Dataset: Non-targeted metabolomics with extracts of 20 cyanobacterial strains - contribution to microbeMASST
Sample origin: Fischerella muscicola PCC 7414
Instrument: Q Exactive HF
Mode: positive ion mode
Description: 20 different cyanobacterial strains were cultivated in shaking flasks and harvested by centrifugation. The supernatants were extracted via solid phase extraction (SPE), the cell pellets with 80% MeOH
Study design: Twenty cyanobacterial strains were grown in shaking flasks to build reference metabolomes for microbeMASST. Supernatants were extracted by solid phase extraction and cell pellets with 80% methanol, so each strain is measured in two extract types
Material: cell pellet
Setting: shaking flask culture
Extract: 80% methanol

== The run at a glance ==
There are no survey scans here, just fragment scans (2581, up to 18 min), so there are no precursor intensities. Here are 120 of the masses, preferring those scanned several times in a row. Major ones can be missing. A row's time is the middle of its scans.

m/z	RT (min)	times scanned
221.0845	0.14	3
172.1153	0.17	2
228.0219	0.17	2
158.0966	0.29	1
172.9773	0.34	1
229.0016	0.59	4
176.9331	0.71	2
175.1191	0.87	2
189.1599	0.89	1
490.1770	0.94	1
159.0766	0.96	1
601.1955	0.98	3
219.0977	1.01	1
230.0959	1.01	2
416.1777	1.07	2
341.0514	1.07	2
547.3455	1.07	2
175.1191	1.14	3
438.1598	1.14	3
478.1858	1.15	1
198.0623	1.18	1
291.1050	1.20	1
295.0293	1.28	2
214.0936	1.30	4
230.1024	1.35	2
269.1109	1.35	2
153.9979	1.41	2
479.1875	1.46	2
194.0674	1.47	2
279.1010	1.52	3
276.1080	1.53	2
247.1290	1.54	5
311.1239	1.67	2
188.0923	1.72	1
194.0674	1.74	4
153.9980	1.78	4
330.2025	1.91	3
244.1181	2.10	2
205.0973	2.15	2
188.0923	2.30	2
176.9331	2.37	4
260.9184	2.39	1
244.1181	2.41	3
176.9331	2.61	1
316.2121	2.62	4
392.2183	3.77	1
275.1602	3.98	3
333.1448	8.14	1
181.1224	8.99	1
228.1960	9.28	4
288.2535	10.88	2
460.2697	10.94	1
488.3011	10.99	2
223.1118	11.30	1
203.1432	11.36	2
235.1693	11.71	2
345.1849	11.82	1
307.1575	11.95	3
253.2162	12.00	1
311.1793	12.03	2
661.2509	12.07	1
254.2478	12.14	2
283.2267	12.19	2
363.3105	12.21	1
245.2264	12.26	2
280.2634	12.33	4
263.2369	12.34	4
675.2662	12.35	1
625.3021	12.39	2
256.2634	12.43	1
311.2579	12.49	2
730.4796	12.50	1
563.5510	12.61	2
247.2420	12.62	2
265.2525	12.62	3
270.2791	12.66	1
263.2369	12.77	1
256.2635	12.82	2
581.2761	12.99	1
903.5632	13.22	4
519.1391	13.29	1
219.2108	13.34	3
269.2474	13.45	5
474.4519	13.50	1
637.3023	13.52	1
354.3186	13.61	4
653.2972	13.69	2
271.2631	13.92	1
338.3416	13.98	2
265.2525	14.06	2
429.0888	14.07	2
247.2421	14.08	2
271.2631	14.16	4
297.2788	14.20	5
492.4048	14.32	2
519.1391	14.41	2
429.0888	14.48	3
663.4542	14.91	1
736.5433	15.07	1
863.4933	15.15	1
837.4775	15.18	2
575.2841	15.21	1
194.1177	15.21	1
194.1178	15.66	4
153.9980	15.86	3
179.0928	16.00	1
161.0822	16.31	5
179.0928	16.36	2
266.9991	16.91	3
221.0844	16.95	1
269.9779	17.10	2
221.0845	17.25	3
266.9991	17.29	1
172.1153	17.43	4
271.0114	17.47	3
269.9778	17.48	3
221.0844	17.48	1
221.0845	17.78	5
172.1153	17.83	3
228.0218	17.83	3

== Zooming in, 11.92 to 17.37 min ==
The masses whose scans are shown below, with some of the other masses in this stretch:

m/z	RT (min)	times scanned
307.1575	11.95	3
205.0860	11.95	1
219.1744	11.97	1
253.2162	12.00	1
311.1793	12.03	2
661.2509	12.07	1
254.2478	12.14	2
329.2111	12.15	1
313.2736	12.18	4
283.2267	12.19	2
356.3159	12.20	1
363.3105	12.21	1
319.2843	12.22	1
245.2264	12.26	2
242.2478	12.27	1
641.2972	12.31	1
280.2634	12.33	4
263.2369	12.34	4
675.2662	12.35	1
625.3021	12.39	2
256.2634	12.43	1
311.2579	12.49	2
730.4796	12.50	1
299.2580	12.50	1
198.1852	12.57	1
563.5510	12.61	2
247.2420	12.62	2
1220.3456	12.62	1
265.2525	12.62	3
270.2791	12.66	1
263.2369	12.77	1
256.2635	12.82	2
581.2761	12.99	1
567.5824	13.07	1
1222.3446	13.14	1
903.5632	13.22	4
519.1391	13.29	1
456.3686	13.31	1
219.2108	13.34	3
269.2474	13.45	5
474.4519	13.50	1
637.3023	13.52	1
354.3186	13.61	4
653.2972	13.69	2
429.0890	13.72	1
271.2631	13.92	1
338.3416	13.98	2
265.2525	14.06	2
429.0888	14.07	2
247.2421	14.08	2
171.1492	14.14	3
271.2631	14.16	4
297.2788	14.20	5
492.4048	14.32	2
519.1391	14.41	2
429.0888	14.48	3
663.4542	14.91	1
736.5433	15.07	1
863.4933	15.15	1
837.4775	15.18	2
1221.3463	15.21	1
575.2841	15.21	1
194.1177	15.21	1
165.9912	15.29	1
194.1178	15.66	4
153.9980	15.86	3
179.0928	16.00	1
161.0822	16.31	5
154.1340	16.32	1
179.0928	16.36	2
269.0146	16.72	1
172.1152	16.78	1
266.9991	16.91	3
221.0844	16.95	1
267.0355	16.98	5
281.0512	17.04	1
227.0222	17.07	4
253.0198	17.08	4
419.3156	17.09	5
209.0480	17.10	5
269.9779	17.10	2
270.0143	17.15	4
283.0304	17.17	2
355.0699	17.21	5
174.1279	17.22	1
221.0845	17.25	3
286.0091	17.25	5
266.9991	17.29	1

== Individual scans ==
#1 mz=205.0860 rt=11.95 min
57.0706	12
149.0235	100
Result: Ion formula C12H13O3+; adduct and structure open.
Peak formulas, by exact mass: 57.0706 C4H9+; 149.0235 C8H5O3+ (C4H8 lost)

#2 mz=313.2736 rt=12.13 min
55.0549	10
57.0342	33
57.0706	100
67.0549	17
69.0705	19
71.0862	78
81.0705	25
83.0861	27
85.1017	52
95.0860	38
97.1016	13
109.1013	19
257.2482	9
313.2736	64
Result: Ion formula C19H37O3+; adduct and structure open. Likely class: Glycerolipids.
Peak formulas, by exact mass: 55.0549 C4H7+; 57.0342 C3H5O+; 57.0706 C4H9+; 67.0549 C5H7+; 69.0705 C5H9+; 71.0862 C5H11+; 81.0705 C6H9+; 83.0861 C6H11+; 85.1017 C6H13+; 95.0860 C7H11+; 97.1016 C7H13+; 109.1013 C8H13+; 257.2482 C16H33O2+ (C3H4O lost); 313.2736 precursor

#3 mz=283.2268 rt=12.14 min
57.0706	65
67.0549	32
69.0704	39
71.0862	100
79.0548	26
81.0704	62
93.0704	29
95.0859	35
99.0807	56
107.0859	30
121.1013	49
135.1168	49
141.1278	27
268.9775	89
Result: Ion formula C17H31O3+; adduct and structure open.
Peak formulas, by exact mass: 57.0706 C4H9+; 67.0549 C5H7+; 69.0704 C5H9+; 71.0862 C5H11+; 79.0548 C6H7+; 81.0704 C6H9+; 93.0704 C7H9+; 95.0859 C7H11+; 99.0807 C6H11O+; 107.0859 C8H11+; 121.1013 C9H13+; 135.1168 C10H15+; 141.1278 C9H17O+

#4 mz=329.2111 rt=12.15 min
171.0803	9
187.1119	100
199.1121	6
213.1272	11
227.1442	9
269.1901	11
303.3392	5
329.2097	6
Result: Ion formula C21H29O3+; adduct and structure open.
Peak formulas, by exact mass: 171.0803 C12H11O+; 187.1119 C13H15O+; 199.1121 C14H15O+; 213.1272 C15H17O+; 227.1442 C16H19O+; 269.1901 C19H25O+ (C2H4O2 lost); 329.2097 precursor

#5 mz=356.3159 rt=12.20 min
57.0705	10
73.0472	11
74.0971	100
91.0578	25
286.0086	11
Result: Ion formula C21H42NO3+; adduct and structure open.
Peak formulas, by exact mass: 57.0705 C4H9+; 74.0971 C4H12N+

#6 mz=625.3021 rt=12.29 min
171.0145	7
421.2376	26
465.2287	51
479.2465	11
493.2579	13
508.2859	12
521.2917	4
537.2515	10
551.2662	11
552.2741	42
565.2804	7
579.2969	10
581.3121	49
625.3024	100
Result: Ion C36H41N4O6+, likely [M+H]+ of C36H40N4O6; structure open. Likely class: Tetrapyrroles and derivatives.
Peak formulas, by exact mass: 171.0145 C4H3N4O4+; 421.2376 C27H33O4+; 479.2465 C30H31N4O2+; 493.2579 C28H35N3O5+•; 508.2859 C34H38NO3+; 537.2515 C32H33N4O4+ (C4H8O2 lost); 551.2662 C33H35N4O4+ (C3H6O2 lost); 579.2969 C35H39N4O4+ (CH2O2 lost); 581.3121 C35H41N4O4+ (CO2 lost); 625.3024 precursor
Possible structures for C36H40N4O6 [M+H]+ (probability): C=Cc1c(C)c2cc3nc(c(CC(=O)OC)c4nc(cc5[nH]c(cc1[nH]2)c(C)c5CC)C(C)=C4C(=O)O)C(CCC(=O)OC)C3C (22%); none of these (78%)

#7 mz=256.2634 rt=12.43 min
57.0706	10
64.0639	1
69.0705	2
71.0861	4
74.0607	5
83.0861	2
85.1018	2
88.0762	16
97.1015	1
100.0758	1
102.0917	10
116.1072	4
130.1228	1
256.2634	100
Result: C16H33NO, seen as [M+H]+. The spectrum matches Palmitamide, CCCCCCCCCCCCCCCC(N)=O (MSI level 2). Shorthand FA 16:0 amide. The spectrum does not place double bonds or branches.
Peak formulas, by exact mass: 57.0706 C4H9+; 69.0705 C5H9+; 71.0861 C5H11+; 74.0607 C3H8NO+; 83.0861 C6H11+; 85.1018 C6H13+; 88.0762 C4H10NO+; 97.1015 C7H13+; 100.0758 C5H10NO+; 102.0917 C5H12NO+; 116.1072 C6H14NO+; 130.1228 C7H16NO+; 256.2634 precursor

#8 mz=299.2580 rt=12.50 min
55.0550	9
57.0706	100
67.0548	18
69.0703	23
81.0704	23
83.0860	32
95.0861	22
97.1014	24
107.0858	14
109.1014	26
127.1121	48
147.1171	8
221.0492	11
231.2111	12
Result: Ion C18H35O3+, likely [M+H]+ of C18H34O3; structure open.
Peak formulas, by exact mass: 55.0550 C4H7+; 57.0706 C4H9+; 67.0548 C5H7+; 69.0703 C5H9+; 81.0704 C6H9+; 83.0860 C6H11+; 95.0861 C7H11+; 97.1014 C7H13+; 107.0858 C8H11+; 109.1014 C8H13+; 127.1121 C8H15O+; 147.1171 C11H15+; 231.2111 C17H27+

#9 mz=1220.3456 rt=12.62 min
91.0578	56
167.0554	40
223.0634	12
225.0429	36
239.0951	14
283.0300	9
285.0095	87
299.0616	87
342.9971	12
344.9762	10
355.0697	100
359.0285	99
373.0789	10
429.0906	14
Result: Likely siloxane background ion.

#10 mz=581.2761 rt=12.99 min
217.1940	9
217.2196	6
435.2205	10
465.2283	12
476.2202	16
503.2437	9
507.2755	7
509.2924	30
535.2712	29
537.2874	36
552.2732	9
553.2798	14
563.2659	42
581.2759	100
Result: Ion formula probably C34H37N4O5+.
Peak formulas, by exact mass: 465.2283 C29H29N4O2+; 476.2202 C27H30N3O5+; 503.2437 C29H33N3O5+•; 507.2755 C32H35N4O2+ (C2H2O3 lost); 509.2924 C32H37N4O2+ (C2O3 lost); 535.2712 C33H35N4O3+ (CH2O2 lost); 537.2874 C33H37N4O3+ (CO2 lost); 552.2732 C33H36N4O4+•; 563.2659 C34H35N4O4+ (H2O lost); 581.2759 precursor
Possible structures for C34H36N4O5 [M+H]+ (probability): C=Cc1c(C)c2cc3nc(cc4nc(cc5[nH]c(cc1[nH]2)c(C)c5C(C)O)C(C)=C4CCC(=O)O)C(CCC(=O)O)=C3C (8%); C=Cc1c(C)c2cc3[nH]c(cc4nc(cc5nc(cc1[nH]2)C(C)=C5CCC(=O)O)C(CCC(=O)O)=C4C)c(C)c3C(C)O (7%); C=Cc1c2[nH]c(c1C)C=c1[nH]c(c(C)c1C=C)=Cc1[nH]c(c(CCC(=O)O)c1C)C=C1NC(=C2)C(C)(O)C12CCC(=O)O2 (4%); none of these (81%)

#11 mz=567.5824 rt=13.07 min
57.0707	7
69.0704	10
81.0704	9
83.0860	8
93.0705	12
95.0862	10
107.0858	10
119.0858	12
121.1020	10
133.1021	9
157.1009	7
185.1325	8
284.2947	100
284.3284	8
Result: Ion formula probably C36H75N2O2+.
Peak formulas, by exact mass: 57.0707 C4H9+; 69.0704 C5H9+; 81.0704 C6H9+; 83.0860 C6H11+; 93.0705 C7H9+; 95.0862 C7H11+; 107.0858 C8H11+; 119.0858 C9H11+; 121.1020 C9H13+; 133.1021 C10H13+; 284.2947 C18H38NO+

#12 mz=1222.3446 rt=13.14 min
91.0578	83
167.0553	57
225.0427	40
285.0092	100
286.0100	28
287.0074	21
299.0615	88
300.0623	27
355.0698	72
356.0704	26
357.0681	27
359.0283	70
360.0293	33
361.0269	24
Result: Likely siloxane background ion.

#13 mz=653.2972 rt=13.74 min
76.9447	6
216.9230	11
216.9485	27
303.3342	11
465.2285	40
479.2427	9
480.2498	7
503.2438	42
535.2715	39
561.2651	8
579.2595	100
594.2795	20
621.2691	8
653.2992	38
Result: Ion C37H41N4O7+, likely [M+H]+ of C37H40N4O7; structure open.

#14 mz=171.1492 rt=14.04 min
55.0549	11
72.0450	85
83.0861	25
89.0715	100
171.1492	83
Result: Ion C9H19N2O+, likely [M+H]+ of C9H18N2O; structure open.
Peak formulas, by exact mass: 55.0549 C4H7+; 72.0450 C3H6NO+ (C6H13N lost); 83.0861 C6H11+ (C3H8N2O lost); 89.0715 C3H9N2O+ (C6H10 lost); 171.1492 precursor
Possible structures for C9H18N2O [M+H]+ (probability): 3-Cyclohexyl-1,1-dimethylurea, CN(C)C(=O)NC1CCCCC1 (28%); none of these (72%)

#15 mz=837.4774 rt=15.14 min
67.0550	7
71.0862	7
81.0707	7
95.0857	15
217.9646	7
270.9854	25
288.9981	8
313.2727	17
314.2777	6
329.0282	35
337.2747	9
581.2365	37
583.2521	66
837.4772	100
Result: By mass alone: 95.0857 C7H11+, 71.0862 C5H11+. No formula scored well. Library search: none.

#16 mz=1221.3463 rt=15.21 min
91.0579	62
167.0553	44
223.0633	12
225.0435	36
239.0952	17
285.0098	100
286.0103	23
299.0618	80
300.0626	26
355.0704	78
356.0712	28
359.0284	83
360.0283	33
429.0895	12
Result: Likely siloxane background ion.

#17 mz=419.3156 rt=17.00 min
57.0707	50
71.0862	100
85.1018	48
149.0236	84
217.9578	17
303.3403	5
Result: By mass alone: 85.1018 C6H13+, 71.0862 C5H11+. No formula scored well. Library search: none.

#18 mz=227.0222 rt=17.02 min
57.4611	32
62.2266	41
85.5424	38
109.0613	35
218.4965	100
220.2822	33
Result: Likely inorganic or metal-containing ion. A better scan would help confirm this.

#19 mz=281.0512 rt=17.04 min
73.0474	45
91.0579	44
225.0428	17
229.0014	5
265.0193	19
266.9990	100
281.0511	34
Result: Likely siloxane background ion.

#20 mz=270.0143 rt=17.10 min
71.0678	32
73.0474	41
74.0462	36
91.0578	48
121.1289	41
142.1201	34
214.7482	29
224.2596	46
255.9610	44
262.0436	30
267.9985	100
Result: Probably not a sample metabolite as such: magnesium adduct ion, MgC14H7O3Na+. A better scan would help confirm this.

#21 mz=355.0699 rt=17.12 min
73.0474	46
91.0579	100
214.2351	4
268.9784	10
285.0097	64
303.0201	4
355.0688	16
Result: Likely siloxane background ion.

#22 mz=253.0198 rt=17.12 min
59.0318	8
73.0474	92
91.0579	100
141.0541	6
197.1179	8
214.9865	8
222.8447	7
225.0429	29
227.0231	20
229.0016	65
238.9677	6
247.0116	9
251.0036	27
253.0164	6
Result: Probably not a sample metabolite as such: iron adduct ion, FeC7H17O4S+.

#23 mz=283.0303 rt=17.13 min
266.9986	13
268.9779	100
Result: Likely inorganic or metal-containing ion.

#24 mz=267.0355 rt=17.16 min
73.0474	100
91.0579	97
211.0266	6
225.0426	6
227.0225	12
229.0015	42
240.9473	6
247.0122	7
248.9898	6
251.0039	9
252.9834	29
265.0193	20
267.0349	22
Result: Likely metal adduct ion. A better scan would help confirm this.

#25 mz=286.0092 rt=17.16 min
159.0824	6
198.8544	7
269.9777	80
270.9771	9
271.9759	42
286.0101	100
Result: Likely inorganic or metal-containing ion. A better scan would help confirm this.

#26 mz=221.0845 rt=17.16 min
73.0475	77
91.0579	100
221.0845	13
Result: Likely metal adduct ion.

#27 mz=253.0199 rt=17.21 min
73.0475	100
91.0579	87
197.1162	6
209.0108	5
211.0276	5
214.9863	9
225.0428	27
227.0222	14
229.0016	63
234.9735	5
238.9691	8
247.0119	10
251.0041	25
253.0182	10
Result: Probably not a sample metabolite as such: iron adduct ion, FeC7H17O4S+.

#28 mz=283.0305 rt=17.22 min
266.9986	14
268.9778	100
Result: Likely inorganic or metal-containing ion.

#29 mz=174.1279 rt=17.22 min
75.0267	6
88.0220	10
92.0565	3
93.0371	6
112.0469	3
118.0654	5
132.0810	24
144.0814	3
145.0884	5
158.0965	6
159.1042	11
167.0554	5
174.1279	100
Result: [M+H]+ of C12H15N; best candidate, uncertain: 2,2,4-Trimethyl-1,2-dihydroquinoline, CC1=CC(C)(C)Nc2ccccc21.
Peak formulas, by exact mass: 118.0654 C8H8N+ (C4H8 lost); 132.0810 C9H10N+ (C3H6 lost); 144.0814 C10H10N+ (C2H6 lost); 145.0884 C10H11N+•; 158.0965 C11H12N+ (CH4 lost); 159.1042 C11H13N+•; 174.1279 precursor
Possible structures for C12H15N [M+H]+ (probability): 2,2,4-Trimethyl-1,2-dihydroquinoline, CC1=CC(C)(C)Nc2ccccc21 (68%); none of these (32%)

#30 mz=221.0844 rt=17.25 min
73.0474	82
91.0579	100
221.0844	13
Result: Likely metal adduct ion.

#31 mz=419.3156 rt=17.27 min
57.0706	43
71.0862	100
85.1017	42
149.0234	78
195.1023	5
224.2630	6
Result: By mass alone: 149.0234 C8H5O3+, 85.1017 C6H13+, 71.0862 C5H11+. No formula scored well. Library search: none.

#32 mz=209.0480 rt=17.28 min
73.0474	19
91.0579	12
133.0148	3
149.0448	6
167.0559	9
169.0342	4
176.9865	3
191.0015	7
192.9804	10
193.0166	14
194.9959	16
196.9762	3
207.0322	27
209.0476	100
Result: Likely siloxane background ion.

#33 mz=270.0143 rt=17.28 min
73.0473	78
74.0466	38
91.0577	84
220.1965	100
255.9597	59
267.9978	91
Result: Probably not a sample metabolite as such: magnesium adduct ion, MgC14H7O3Na+. A better scan would help confirm this.

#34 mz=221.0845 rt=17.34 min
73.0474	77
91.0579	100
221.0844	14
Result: Likely metal adduct ion.

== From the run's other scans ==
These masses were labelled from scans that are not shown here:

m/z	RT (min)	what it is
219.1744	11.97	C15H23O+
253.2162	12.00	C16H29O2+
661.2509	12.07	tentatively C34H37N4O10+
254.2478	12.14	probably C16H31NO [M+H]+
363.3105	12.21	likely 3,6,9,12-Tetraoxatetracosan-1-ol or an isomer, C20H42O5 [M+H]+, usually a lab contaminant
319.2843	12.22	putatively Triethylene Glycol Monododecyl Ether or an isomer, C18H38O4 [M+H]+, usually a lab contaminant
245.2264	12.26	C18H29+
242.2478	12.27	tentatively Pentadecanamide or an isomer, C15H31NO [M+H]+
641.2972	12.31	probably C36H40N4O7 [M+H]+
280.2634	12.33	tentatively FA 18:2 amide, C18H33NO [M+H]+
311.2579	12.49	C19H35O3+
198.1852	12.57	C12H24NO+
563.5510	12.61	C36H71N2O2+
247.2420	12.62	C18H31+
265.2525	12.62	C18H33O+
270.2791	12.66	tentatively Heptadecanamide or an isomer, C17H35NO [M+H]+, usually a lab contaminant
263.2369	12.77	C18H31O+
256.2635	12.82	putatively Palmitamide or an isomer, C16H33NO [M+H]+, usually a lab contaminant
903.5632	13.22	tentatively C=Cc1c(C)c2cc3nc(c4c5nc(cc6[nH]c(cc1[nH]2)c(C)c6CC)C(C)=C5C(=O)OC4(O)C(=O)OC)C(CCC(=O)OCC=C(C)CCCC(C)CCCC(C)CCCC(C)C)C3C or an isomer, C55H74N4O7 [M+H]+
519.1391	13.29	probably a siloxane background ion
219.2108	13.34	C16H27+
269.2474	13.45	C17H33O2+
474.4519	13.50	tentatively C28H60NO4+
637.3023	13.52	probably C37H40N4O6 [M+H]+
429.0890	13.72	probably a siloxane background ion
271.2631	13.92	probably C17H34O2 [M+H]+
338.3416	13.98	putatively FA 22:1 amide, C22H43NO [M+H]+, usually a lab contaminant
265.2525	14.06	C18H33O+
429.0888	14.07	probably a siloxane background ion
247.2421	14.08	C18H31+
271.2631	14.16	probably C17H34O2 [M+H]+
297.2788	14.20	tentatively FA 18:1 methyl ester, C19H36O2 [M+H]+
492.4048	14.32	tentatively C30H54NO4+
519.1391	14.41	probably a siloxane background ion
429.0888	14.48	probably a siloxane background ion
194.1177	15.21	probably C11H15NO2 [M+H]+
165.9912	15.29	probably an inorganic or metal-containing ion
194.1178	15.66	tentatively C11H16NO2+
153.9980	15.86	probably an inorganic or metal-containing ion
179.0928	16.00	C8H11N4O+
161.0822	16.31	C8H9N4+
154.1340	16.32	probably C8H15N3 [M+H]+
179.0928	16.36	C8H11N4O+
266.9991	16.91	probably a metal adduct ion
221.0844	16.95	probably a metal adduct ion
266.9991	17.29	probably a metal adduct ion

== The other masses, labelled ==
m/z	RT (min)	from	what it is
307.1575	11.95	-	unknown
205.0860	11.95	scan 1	C12H13O3+
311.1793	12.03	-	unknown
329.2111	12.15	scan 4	C21H29O3+
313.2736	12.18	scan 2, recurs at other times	C19H37O3+ (perhaps background, or a peak's tail)
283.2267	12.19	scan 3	C17H31O3+
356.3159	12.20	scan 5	C21H42NO3+
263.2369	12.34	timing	probably [M+H-NH3]+ of the molecule that gives 280.2634 (tentatively FA 18:2 amide)
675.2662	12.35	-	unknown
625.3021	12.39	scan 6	probably C36H40N4O6 [M+H]+
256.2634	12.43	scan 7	putatively Palmitamide or an isomer, C16H33NO [M+H]+, usually a lab contaminant
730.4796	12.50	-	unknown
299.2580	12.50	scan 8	probably C18H34O3 [M+H]+
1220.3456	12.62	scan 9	probably a siloxane background ion
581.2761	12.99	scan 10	tentatively C34H37N4O5+
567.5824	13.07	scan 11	tentatively C36H75N2O2+
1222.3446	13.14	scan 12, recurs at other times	probably a siloxane background ion (perhaps background, or a peak's tail)
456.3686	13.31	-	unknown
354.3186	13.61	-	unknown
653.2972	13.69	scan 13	probably C37H40N4O7 [M+H]+
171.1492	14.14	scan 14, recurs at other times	probably C9H18N2O [M+H]+ (perhaps background, or a peak's tail)
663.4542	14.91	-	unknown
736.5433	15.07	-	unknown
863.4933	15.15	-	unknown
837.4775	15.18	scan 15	unknown
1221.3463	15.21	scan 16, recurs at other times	probably a siloxane background ion (perhaps background, or a peak's tail)
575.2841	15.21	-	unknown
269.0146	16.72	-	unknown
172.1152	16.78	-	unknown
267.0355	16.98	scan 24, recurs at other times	probably a metal adduct ion (perhaps background, or a peak's tail)
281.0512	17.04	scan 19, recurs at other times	probably a siloxane background ion (perhaps background, or a peak's tail)
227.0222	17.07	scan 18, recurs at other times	probably an inorganic or metal-containing ion (perhaps background, or a peak's tail)
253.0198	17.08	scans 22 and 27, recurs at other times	probably an iron adduct ion (perhaps background, or a peak's tail)
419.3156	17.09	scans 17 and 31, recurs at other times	unknown (perhaps background, or a peak's tail)
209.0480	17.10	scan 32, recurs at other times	probably a siloxane background ion (perhaps background, or a peak's tail)
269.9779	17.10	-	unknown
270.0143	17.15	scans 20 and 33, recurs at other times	probably a magnesium adduct ion (perhaps background, or a peak's tail)
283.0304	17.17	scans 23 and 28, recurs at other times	probably an inorganic or metal-containing ion (perhaps background, or a peak's tail)
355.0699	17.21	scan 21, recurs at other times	probably a siloxane background ion (perhaps background, or a peak's tail)
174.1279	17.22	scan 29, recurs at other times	tentatively 2,2,4-Trimethyl-1,2-dihydroquinoline, C12H15N [M+H]+, usually a lab contaminant (perhaps background, or a peak's tail)
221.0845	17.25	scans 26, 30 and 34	probably a metal adduct ion
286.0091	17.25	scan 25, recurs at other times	probably an inorganic or metal-containing ion (perhaps background, or a peak's tail)

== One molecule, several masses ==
- At 12.33 min, 2 masses probably come from one molecule, tentatively FA 18:2 amide (C18H33NO): 280.2634 [M+H]+ and 263.2369 [M+H-NH3]+.